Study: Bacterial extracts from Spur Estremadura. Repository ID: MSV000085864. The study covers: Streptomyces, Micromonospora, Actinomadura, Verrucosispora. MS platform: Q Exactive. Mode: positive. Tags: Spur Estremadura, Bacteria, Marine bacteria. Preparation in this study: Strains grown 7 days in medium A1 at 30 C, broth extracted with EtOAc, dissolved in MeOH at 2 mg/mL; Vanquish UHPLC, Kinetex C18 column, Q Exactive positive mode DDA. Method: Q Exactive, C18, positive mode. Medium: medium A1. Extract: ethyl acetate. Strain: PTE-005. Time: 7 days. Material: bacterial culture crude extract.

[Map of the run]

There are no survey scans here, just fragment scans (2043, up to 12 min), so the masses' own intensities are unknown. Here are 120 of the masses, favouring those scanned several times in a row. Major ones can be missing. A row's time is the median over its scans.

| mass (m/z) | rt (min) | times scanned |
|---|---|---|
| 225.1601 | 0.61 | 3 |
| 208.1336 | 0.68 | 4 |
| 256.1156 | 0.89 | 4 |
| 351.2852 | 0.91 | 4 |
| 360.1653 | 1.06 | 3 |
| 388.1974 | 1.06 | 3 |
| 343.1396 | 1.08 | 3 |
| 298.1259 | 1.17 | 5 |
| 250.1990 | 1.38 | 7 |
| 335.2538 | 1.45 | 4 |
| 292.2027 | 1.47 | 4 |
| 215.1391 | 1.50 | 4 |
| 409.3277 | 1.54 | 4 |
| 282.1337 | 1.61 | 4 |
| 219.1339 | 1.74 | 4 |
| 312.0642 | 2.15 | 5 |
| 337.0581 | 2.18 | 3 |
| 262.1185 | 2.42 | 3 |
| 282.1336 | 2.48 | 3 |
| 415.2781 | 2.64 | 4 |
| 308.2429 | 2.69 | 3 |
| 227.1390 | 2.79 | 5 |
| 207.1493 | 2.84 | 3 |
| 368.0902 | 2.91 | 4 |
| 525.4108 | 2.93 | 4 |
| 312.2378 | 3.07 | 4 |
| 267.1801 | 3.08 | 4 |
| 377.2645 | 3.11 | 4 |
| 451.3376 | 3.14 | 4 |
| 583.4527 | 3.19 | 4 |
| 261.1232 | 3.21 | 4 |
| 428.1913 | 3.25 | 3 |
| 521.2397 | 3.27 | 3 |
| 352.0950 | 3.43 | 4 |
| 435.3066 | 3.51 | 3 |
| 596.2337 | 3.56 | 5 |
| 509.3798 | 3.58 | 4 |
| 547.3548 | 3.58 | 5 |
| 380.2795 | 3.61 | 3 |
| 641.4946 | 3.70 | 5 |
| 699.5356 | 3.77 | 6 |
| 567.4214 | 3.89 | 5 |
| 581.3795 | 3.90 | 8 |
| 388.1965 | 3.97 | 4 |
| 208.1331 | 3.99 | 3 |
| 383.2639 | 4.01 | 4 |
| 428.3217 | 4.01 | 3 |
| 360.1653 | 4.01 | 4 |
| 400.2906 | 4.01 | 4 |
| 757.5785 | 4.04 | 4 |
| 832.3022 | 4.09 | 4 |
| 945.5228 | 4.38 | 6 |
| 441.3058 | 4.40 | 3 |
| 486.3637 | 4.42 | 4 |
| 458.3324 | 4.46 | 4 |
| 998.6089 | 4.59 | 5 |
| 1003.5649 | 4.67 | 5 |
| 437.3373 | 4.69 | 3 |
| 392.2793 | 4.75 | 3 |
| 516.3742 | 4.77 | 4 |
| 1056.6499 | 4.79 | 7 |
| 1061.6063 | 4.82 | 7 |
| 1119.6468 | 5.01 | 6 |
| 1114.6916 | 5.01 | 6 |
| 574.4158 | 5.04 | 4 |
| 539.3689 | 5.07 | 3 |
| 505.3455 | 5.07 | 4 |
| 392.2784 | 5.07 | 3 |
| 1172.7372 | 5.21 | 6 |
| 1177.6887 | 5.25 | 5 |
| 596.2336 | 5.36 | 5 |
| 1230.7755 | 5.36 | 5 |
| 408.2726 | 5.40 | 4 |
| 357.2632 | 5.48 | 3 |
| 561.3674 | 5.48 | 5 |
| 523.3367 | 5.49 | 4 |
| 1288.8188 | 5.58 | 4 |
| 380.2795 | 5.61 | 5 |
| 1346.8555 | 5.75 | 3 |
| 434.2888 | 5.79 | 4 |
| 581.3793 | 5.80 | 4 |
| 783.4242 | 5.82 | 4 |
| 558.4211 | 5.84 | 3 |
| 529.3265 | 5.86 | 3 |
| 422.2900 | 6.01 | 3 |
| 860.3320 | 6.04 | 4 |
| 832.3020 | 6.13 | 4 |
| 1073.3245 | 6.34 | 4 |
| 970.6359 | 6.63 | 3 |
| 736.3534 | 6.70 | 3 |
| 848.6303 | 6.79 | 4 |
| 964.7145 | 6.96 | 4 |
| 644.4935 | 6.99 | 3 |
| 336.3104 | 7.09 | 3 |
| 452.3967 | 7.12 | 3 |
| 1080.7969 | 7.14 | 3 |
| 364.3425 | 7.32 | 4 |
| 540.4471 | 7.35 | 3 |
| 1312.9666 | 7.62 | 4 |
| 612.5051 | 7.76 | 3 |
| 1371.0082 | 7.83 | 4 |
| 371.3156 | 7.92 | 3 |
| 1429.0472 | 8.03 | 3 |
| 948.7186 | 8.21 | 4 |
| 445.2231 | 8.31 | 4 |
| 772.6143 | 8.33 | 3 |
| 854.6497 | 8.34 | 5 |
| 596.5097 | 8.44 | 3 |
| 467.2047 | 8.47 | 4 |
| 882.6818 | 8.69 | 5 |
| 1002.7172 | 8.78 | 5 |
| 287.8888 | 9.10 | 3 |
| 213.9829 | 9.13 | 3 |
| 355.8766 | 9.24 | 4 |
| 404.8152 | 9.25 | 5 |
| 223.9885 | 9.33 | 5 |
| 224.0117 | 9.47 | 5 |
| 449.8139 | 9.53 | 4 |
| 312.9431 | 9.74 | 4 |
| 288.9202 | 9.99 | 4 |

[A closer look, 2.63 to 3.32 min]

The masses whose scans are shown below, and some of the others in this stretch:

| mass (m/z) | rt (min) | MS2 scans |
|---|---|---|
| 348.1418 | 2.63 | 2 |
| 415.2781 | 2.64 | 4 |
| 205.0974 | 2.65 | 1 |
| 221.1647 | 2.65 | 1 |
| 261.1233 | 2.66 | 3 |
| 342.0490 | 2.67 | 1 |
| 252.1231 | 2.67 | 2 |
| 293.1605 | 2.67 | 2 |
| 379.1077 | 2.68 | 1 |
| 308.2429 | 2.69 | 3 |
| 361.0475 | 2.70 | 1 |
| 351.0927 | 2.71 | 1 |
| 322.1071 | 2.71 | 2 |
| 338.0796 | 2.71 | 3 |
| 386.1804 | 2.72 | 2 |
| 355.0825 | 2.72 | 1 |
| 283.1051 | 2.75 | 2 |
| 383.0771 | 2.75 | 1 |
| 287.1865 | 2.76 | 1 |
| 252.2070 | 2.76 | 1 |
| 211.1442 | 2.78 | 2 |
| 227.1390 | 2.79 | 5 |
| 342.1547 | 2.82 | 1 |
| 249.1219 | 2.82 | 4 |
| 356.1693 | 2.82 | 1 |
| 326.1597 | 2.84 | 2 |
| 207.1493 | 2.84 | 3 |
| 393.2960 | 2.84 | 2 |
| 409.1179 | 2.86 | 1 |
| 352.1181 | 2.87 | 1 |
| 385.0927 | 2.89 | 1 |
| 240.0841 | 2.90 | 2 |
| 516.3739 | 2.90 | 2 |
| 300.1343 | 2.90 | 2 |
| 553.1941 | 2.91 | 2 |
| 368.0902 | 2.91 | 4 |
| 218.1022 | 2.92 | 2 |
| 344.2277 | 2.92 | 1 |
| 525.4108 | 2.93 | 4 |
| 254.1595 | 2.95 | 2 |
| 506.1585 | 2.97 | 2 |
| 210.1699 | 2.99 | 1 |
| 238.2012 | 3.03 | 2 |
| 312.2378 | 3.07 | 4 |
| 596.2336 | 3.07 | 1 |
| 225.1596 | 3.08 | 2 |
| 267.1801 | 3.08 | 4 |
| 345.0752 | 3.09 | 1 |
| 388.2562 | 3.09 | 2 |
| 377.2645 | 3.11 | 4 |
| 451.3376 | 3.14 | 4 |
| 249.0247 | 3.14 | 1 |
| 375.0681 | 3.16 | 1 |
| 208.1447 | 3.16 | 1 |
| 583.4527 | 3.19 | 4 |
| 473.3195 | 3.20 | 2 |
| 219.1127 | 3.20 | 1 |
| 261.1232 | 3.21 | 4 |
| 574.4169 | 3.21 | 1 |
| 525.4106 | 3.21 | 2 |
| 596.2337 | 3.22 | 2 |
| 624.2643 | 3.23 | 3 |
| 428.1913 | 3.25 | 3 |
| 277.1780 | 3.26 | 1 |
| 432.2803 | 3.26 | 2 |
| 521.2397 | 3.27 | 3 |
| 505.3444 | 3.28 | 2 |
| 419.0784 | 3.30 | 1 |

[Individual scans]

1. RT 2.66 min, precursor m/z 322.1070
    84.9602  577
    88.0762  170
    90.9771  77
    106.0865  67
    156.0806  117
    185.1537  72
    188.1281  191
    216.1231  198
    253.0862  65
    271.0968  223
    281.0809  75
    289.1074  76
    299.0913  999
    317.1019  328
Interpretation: By mass alone: 156.0806 C11H10N+, 106.0865 C4H12NO2+, 88.0762 C4H10NO+.

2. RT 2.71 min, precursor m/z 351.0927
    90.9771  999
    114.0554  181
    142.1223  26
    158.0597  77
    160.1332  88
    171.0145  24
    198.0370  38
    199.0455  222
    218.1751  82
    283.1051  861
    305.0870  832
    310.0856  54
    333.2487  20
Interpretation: Losses from the precursor: CH2O2 to 305.0870. By mass alone: 114.0554 C5H8NO2+.

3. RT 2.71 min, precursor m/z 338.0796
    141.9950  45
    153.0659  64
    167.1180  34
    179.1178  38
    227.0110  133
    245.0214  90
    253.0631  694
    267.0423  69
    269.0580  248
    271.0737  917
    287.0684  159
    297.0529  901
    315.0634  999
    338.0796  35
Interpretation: Probably not a sample metabolite as such: iron adduct ion, FeC13H20N3O4+. A better scan would help confirm this.

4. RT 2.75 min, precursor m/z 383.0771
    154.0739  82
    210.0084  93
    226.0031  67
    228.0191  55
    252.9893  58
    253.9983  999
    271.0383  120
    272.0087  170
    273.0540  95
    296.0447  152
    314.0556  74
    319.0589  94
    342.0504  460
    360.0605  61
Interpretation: Probably not a sample metabolite as such: iron adduct ion, FeC14H21N3O6+.

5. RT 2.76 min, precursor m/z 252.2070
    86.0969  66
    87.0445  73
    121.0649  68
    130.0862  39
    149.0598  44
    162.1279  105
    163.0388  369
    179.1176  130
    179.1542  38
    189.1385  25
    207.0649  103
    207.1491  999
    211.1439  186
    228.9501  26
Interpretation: Losses from the precursor: C2H7N to 207.1491. Fragments: 207.1491 C12H19N2O+, 179.1176 C10H15N2O+, 162.1279 C11H16N+, 121.0649 C8H9O+. Tentative composition C14H26N3O+.

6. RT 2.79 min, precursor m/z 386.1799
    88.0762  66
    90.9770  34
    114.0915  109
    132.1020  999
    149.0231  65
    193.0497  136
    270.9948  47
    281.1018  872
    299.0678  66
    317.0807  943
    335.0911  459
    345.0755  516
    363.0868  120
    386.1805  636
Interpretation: Likely formula C18H27NO8 ([M+H]+, ion C18H28NO8+). Likely class: Benzene and substituted derivatives.
Candidates for C18H27NO8 [M+H]+, with the chance of each: O=C(OCCOCCO)c1ccc(C(=O)OCCN(CCO)CCO)cc1 (in silico) (0.15); none of these (0.85)

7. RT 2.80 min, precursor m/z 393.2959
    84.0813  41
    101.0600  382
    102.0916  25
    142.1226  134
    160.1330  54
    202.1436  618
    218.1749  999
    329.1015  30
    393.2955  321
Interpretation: Tentative formulas, best first: C19H41N2O6+, score 0.80. If C19H41N2O6+: peaks explained: 218.1749 C11H24NO3+, 202.1436 C10H20NO3+, 142.1226 C8H16NO+, 101.0600 C5H9O2+.

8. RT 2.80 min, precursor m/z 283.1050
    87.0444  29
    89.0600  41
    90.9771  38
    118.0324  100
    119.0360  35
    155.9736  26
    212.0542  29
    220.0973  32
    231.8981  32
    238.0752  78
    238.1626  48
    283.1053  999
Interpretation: Tentative composition C14H16N2NaO3+. A better scan would help confirm this.

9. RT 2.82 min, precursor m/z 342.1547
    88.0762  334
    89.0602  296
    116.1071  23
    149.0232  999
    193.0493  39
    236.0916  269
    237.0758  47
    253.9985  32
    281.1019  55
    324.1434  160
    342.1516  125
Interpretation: Peaks explained: 324.1434 C16H22NO6+, 281.1019 C14H17O6+, 236.0916 C12H14NO4+, 149.0232 C8H5O3+, 89.0602 C4H9O2+, 88.0762 C4H10NO+. Likely formula C16H23NO7 ([M+H]+, ion C16H24NO7+). Likely class: Benzene and substituted derivatives.
Candidates for C16H23NO7 [M+H]+, with the chance of each: O=C(OCCNCCO)c1ccccc1C(=O)OCCOCCO (in silico) (0.14); O=C(OCCNCCO)c1ccc(C(=O)OCCOCCO)cc1 (in silico) (0.03); none of these (0.83)

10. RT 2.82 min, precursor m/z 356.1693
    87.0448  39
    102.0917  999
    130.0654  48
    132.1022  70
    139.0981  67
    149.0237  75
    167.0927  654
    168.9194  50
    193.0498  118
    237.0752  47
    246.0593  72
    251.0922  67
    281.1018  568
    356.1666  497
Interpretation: Assigned ions: 281.1018 C14H17O6+, 193.0498 C10H9O4+, 149.0237 C8H5O3+, 102.0917 C5H12NO+. Tentative composition C17H26NO7+.

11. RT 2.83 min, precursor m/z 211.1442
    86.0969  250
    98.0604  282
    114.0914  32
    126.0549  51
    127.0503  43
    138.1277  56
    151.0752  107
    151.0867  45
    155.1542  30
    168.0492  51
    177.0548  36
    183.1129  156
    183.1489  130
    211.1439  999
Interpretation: Fragment formulas: 98.0604 C5H8NO+, 86.0969 C5H12N+. Composition C11H19N2O2+; not identified further.

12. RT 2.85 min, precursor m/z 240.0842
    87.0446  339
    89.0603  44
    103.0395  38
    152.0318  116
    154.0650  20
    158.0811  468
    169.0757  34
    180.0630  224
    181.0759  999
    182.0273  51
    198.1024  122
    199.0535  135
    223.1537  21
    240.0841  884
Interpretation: Losses from the precursor: C2H4O2 to 180.0630. Fragment formulas: 180.0630 C7H11NNaO3+, 158.0811 C7H12NO3+, 152.0318 C5H7NNaO3+, 87.0446 C4H7O2+. Likely formula C9H15NO5 ([M+Na]+, ion C9H15NNaO5+).

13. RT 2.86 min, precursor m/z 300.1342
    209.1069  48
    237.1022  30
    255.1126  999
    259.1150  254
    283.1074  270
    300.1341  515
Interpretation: Fragment formulas: 283.1074 C16H15N2O3+, 255.1126 C15H15N2O2+, 209.1069 C14H13N2+. Likely formula C16H17N3O3 ([M+H]+, ion C16H18N3O3+).

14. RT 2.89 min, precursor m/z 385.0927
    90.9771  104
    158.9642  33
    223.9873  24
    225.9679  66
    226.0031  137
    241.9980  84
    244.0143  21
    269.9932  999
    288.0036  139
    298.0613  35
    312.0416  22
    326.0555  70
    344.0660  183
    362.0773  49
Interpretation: Probably not a sample metabolite as such: iron adduct ion, FeC16H25O7+.

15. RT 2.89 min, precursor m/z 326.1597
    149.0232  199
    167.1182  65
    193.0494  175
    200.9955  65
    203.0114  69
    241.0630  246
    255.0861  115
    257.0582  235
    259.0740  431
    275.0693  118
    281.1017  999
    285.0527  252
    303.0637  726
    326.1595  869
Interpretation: Losses from the precursor: C2H7N to 281.1017. Tentative composition C16H24NO6+. A better scan would help confirm this.

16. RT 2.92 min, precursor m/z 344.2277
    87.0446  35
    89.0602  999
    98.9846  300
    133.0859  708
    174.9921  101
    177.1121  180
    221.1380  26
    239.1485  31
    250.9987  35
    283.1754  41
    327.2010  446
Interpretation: heptaethylene glycol, OCCOCCOCCOCCOCCOCCOCCO; C14H30O8, [M+NH4]+. No standard was run. Likely class: Organooxygen compounds.
Candidates for C14H30O8 [M+NH4]+, with the chance of each: heptaethylene glycol, OCCOCCOCCOCCOCCOCCOCCO (0.94); none of these (0.06)

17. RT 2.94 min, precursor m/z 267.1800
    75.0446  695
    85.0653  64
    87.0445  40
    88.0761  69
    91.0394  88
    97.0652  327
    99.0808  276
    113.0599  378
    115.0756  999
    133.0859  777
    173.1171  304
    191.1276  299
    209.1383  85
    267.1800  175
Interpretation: Fragments: 133.0859 C6H13O3+, 115.0756 C6H11O2+, 75.0446 C3H7O2+. Composition C12H27O6+; not identified further.

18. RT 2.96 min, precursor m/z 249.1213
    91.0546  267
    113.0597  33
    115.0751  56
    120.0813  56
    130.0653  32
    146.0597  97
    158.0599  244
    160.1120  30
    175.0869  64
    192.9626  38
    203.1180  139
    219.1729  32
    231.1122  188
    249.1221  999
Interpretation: Likely formula C11H18N2O3 ([M+Na]+, ion C11H18N2NaO3+). Likely class: Carboxylic acids and derivatives. This ion alone may not settle the call.

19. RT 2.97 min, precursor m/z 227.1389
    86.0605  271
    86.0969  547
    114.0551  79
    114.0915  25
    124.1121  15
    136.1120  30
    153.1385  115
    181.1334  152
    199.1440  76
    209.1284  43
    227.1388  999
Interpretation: Assigned product ions: 181.1334 C10H17N2O+, 153.1385 C9H17N2+, 86.0969 C5H12N+, 86.0605 C4H8NO+. Composition C11H19N2O3+; not identified further. Likely class: Carboxylic acids and derivatives.

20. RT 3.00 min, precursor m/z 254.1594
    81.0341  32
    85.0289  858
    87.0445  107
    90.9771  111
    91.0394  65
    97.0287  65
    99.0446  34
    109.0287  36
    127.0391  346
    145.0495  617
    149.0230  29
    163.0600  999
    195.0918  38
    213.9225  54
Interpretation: Assigned ions: 127.0391 C6H7O3+, 85.0289 C4H5O2+. Likely formula C10H20O6 ([M+NH4]+, ion C10H24NO6+). Much of the strong signal is not assigned to this ion.

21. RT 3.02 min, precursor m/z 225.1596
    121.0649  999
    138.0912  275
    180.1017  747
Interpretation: Assigned ions: 180.1017 C10H14NO2+, 138.0912 C8H12NO+, 121.0649 C8H9O+. Composition C12H21N2O2+; not identified further. Likely class: Phenols.
Candidates for C12H17NO2 [M+NH4]+, with the chance of each: C4 0 N-Acyl Tyramine, CCCC(=O)NCCc1ccc(O)cc1 (0.20); none of these (0.80)

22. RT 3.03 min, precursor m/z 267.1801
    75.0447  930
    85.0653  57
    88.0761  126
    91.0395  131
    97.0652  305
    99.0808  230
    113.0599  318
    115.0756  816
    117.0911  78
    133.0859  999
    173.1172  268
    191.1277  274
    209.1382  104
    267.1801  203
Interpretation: Fragment formulas: 133.0859 C6H13O3+, 115.0756 C6H11O2+, 113.0599 C6H9O2+, 75.0447 C3H7O2+. Composition C12H27O6+; not identified further.

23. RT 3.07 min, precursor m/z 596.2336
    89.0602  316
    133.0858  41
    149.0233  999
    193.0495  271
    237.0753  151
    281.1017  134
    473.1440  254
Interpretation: Assigned product ions: 193.0495 C10H9O4+, 149.0233 C8H5O3+, 89.0602 C4H9O2+. Likely formula C28H34O13 ([M+NH4]+, ion C28H38NO13+).
Candidates for C28H34O13 [M+NH4]+, with the chance of each: O=C(OCCOCCO)c1ccccc1C(=O)OCCOCCOC(=O)c1ccccc1C(=O)OCCOCCO (0.16); none of these (0.84)

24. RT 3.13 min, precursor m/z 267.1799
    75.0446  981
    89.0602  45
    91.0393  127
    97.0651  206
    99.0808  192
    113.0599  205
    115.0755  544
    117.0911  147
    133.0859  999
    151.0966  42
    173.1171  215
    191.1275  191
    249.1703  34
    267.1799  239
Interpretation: Composition C12H27O6+; not identified further.

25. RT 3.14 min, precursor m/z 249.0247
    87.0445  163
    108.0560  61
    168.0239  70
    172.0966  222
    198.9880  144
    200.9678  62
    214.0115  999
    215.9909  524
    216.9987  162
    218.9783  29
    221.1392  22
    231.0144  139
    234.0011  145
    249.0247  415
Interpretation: Losses from the precursor: H2O to 231.0144, CH4O to 216.9987. By mass alone: 87.0445 C4H7O2+. Tentative formulas, best first: C8H9O9+, score 0.70; C9H13O4S2+, score 0.27.

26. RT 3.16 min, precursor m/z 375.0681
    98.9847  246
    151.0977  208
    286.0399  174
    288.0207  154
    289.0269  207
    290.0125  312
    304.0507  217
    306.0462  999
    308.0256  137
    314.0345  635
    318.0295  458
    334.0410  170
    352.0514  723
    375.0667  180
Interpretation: By mass alone: 151.0977 C7H11N4+.

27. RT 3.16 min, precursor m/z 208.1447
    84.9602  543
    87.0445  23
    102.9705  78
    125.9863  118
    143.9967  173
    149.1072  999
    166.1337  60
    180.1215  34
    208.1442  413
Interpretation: By mass alone: 166.1337 C9H16N3+, 149.1072 C9H13N2+.

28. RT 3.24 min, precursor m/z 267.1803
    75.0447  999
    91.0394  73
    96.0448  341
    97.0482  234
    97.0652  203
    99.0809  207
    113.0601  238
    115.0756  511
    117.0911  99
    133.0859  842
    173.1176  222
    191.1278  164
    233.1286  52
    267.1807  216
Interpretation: Fragments: 133.0859 C6H13O3+, 75.0447 C3H7O2+. Likely formula C12H26O6 ([M+H]+, ion C12H27O6+).
Candidates for C12H26O6 [M+H]+, with the chance of each: 1-[2,3-bis(2-hydroxypropoxy)propoxy]propan-2-ol, CC(O)COCC(COCC(C)O)OCC(C)O (0.17); CC(O)COCC(O)COCC(C)OCC(C)O (in silico) (0.07); 3-[2,3-bis(3-hydroxypropoxy)propoxy]propan-1-ol, OCCCOCC(COCCCO)OCCCO (0.04); 2-[2,3-bis(2-hydroxypropoxy)propoxy]propan-1-ol, CC(O)COCC(COC(C)CO)OCC(C)O (0.04); none of these (0.68)

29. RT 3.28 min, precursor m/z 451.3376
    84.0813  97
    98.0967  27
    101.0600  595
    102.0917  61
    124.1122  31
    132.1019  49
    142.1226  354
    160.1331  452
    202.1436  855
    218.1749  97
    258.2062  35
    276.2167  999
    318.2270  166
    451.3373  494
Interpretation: Tentative formulas, best first: C22H47N2O7+, score 0.78. If C22H47N2O7+: peaks explained: 276.2167 C14H30NO4+, 202.1436 C10H20NO3+.

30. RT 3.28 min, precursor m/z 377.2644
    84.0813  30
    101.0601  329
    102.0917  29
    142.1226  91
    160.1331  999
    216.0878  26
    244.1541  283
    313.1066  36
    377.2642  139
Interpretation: Tentative composition C18H37N2O6+. This ion alone may not settle the call.

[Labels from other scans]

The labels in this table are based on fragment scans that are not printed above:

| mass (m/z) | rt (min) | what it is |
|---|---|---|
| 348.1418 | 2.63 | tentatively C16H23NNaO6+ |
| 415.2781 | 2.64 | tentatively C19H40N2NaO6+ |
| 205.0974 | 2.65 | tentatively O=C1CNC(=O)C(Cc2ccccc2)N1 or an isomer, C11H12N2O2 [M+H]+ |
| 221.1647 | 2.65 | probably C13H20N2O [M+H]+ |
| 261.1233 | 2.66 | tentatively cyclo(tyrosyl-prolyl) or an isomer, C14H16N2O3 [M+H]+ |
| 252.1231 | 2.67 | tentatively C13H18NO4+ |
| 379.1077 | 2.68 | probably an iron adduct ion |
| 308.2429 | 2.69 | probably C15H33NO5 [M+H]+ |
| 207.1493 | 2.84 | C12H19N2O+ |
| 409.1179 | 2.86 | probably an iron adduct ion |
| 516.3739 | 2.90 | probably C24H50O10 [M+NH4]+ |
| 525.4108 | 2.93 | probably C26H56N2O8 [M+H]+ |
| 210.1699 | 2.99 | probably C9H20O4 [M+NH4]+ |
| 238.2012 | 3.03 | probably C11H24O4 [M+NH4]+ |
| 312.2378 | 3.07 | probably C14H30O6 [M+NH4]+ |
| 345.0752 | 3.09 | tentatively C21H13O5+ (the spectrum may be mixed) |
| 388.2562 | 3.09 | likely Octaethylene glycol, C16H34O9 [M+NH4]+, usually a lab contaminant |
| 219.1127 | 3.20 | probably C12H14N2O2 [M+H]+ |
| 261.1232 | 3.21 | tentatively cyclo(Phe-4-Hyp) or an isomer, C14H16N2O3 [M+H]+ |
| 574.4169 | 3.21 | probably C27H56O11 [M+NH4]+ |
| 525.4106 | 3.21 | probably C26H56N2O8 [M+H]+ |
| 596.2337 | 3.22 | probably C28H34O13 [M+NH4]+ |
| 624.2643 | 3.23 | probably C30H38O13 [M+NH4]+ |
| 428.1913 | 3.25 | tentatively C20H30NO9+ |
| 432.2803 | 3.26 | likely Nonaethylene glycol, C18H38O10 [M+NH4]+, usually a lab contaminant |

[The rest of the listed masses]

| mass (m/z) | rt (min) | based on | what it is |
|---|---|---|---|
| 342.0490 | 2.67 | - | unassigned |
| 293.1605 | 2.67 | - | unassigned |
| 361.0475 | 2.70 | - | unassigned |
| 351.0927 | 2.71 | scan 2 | unassigned |
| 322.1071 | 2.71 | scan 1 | unassigned |
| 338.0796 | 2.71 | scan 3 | probably an iron adduct ion |
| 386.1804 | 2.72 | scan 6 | probably C18H27NO8 [M+H]+ |
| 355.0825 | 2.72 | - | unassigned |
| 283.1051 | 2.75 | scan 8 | tentatively C14H16N2NaO3+ |
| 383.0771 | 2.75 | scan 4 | probably an iron adduct ion |
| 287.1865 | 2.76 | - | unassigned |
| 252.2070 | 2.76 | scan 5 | tentatively C14H26N3O+ |
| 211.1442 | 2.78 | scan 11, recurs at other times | C11H19N2O2+ (perhaps background, or a peak's tail) |
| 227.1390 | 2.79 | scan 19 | C11H19N2O3+ |
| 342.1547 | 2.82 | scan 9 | probably C16H23NO7 [M+H]+ |
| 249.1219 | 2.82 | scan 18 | probably C11H18N2O3 [M+Na]+ |
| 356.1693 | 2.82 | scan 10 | tentatively C17H26NO7+ |
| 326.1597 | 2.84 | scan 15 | tentatively C16H24NO6+ |
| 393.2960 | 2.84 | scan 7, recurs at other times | unassigned (perhaps background, or a peak's tail) |
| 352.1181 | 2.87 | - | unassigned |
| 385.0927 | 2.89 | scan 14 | probably an iron adduct ion |
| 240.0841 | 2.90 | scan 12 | probably C9H15NO5 [M+Na]+ |
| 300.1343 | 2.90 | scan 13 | probably C16H17N3O3 [M+H]+ |
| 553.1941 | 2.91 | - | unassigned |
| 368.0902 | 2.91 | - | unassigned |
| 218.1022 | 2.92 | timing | probably [M+H]+ of the molecule that gives 240.0841 (C9H15NO5) |
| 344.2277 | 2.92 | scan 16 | heptaethylene glycol, C14H30O8 [M+NH4]+, usually a lab contaminant |
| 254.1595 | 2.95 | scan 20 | probably C10H20O6 [M+NH4]+ (the spectrum may be mixed) |
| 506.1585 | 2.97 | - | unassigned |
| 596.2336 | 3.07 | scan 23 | probably C28H34O13 [M+NH4]+ |
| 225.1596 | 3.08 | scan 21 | C12H21N2O2+ |
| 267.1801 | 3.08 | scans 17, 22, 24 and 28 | probably C12H26O6 [M+H]+ |
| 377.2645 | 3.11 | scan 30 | tentatively C18H37N2O6+ |
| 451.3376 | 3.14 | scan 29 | unassigned |
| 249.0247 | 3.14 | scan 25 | unassigned |
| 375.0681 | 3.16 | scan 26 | unassigned |
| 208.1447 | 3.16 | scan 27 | unassigned |
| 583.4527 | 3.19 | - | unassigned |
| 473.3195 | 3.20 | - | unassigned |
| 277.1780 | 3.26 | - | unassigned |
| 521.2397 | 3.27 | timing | probably [2M+H]+ of the molecule that gives 261.1232 (tentatively cyclo(Phe-4-Hyp) or an isomer) |
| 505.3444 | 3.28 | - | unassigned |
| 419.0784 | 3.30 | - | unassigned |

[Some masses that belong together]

- At 2.90 min, 2 masses probably come from one molecule, C9H15NO5: 240.0841 [M+Na]+ and 218.1022 [M+H]+.
- At 3.21 min, 2 masses probably come from one molecule, tentatively cyclo(Phe-4-Hyp) or an isomer (C14H16N2O3): 261.1232 [M+H]+ and 521.2397 [2M+H]+.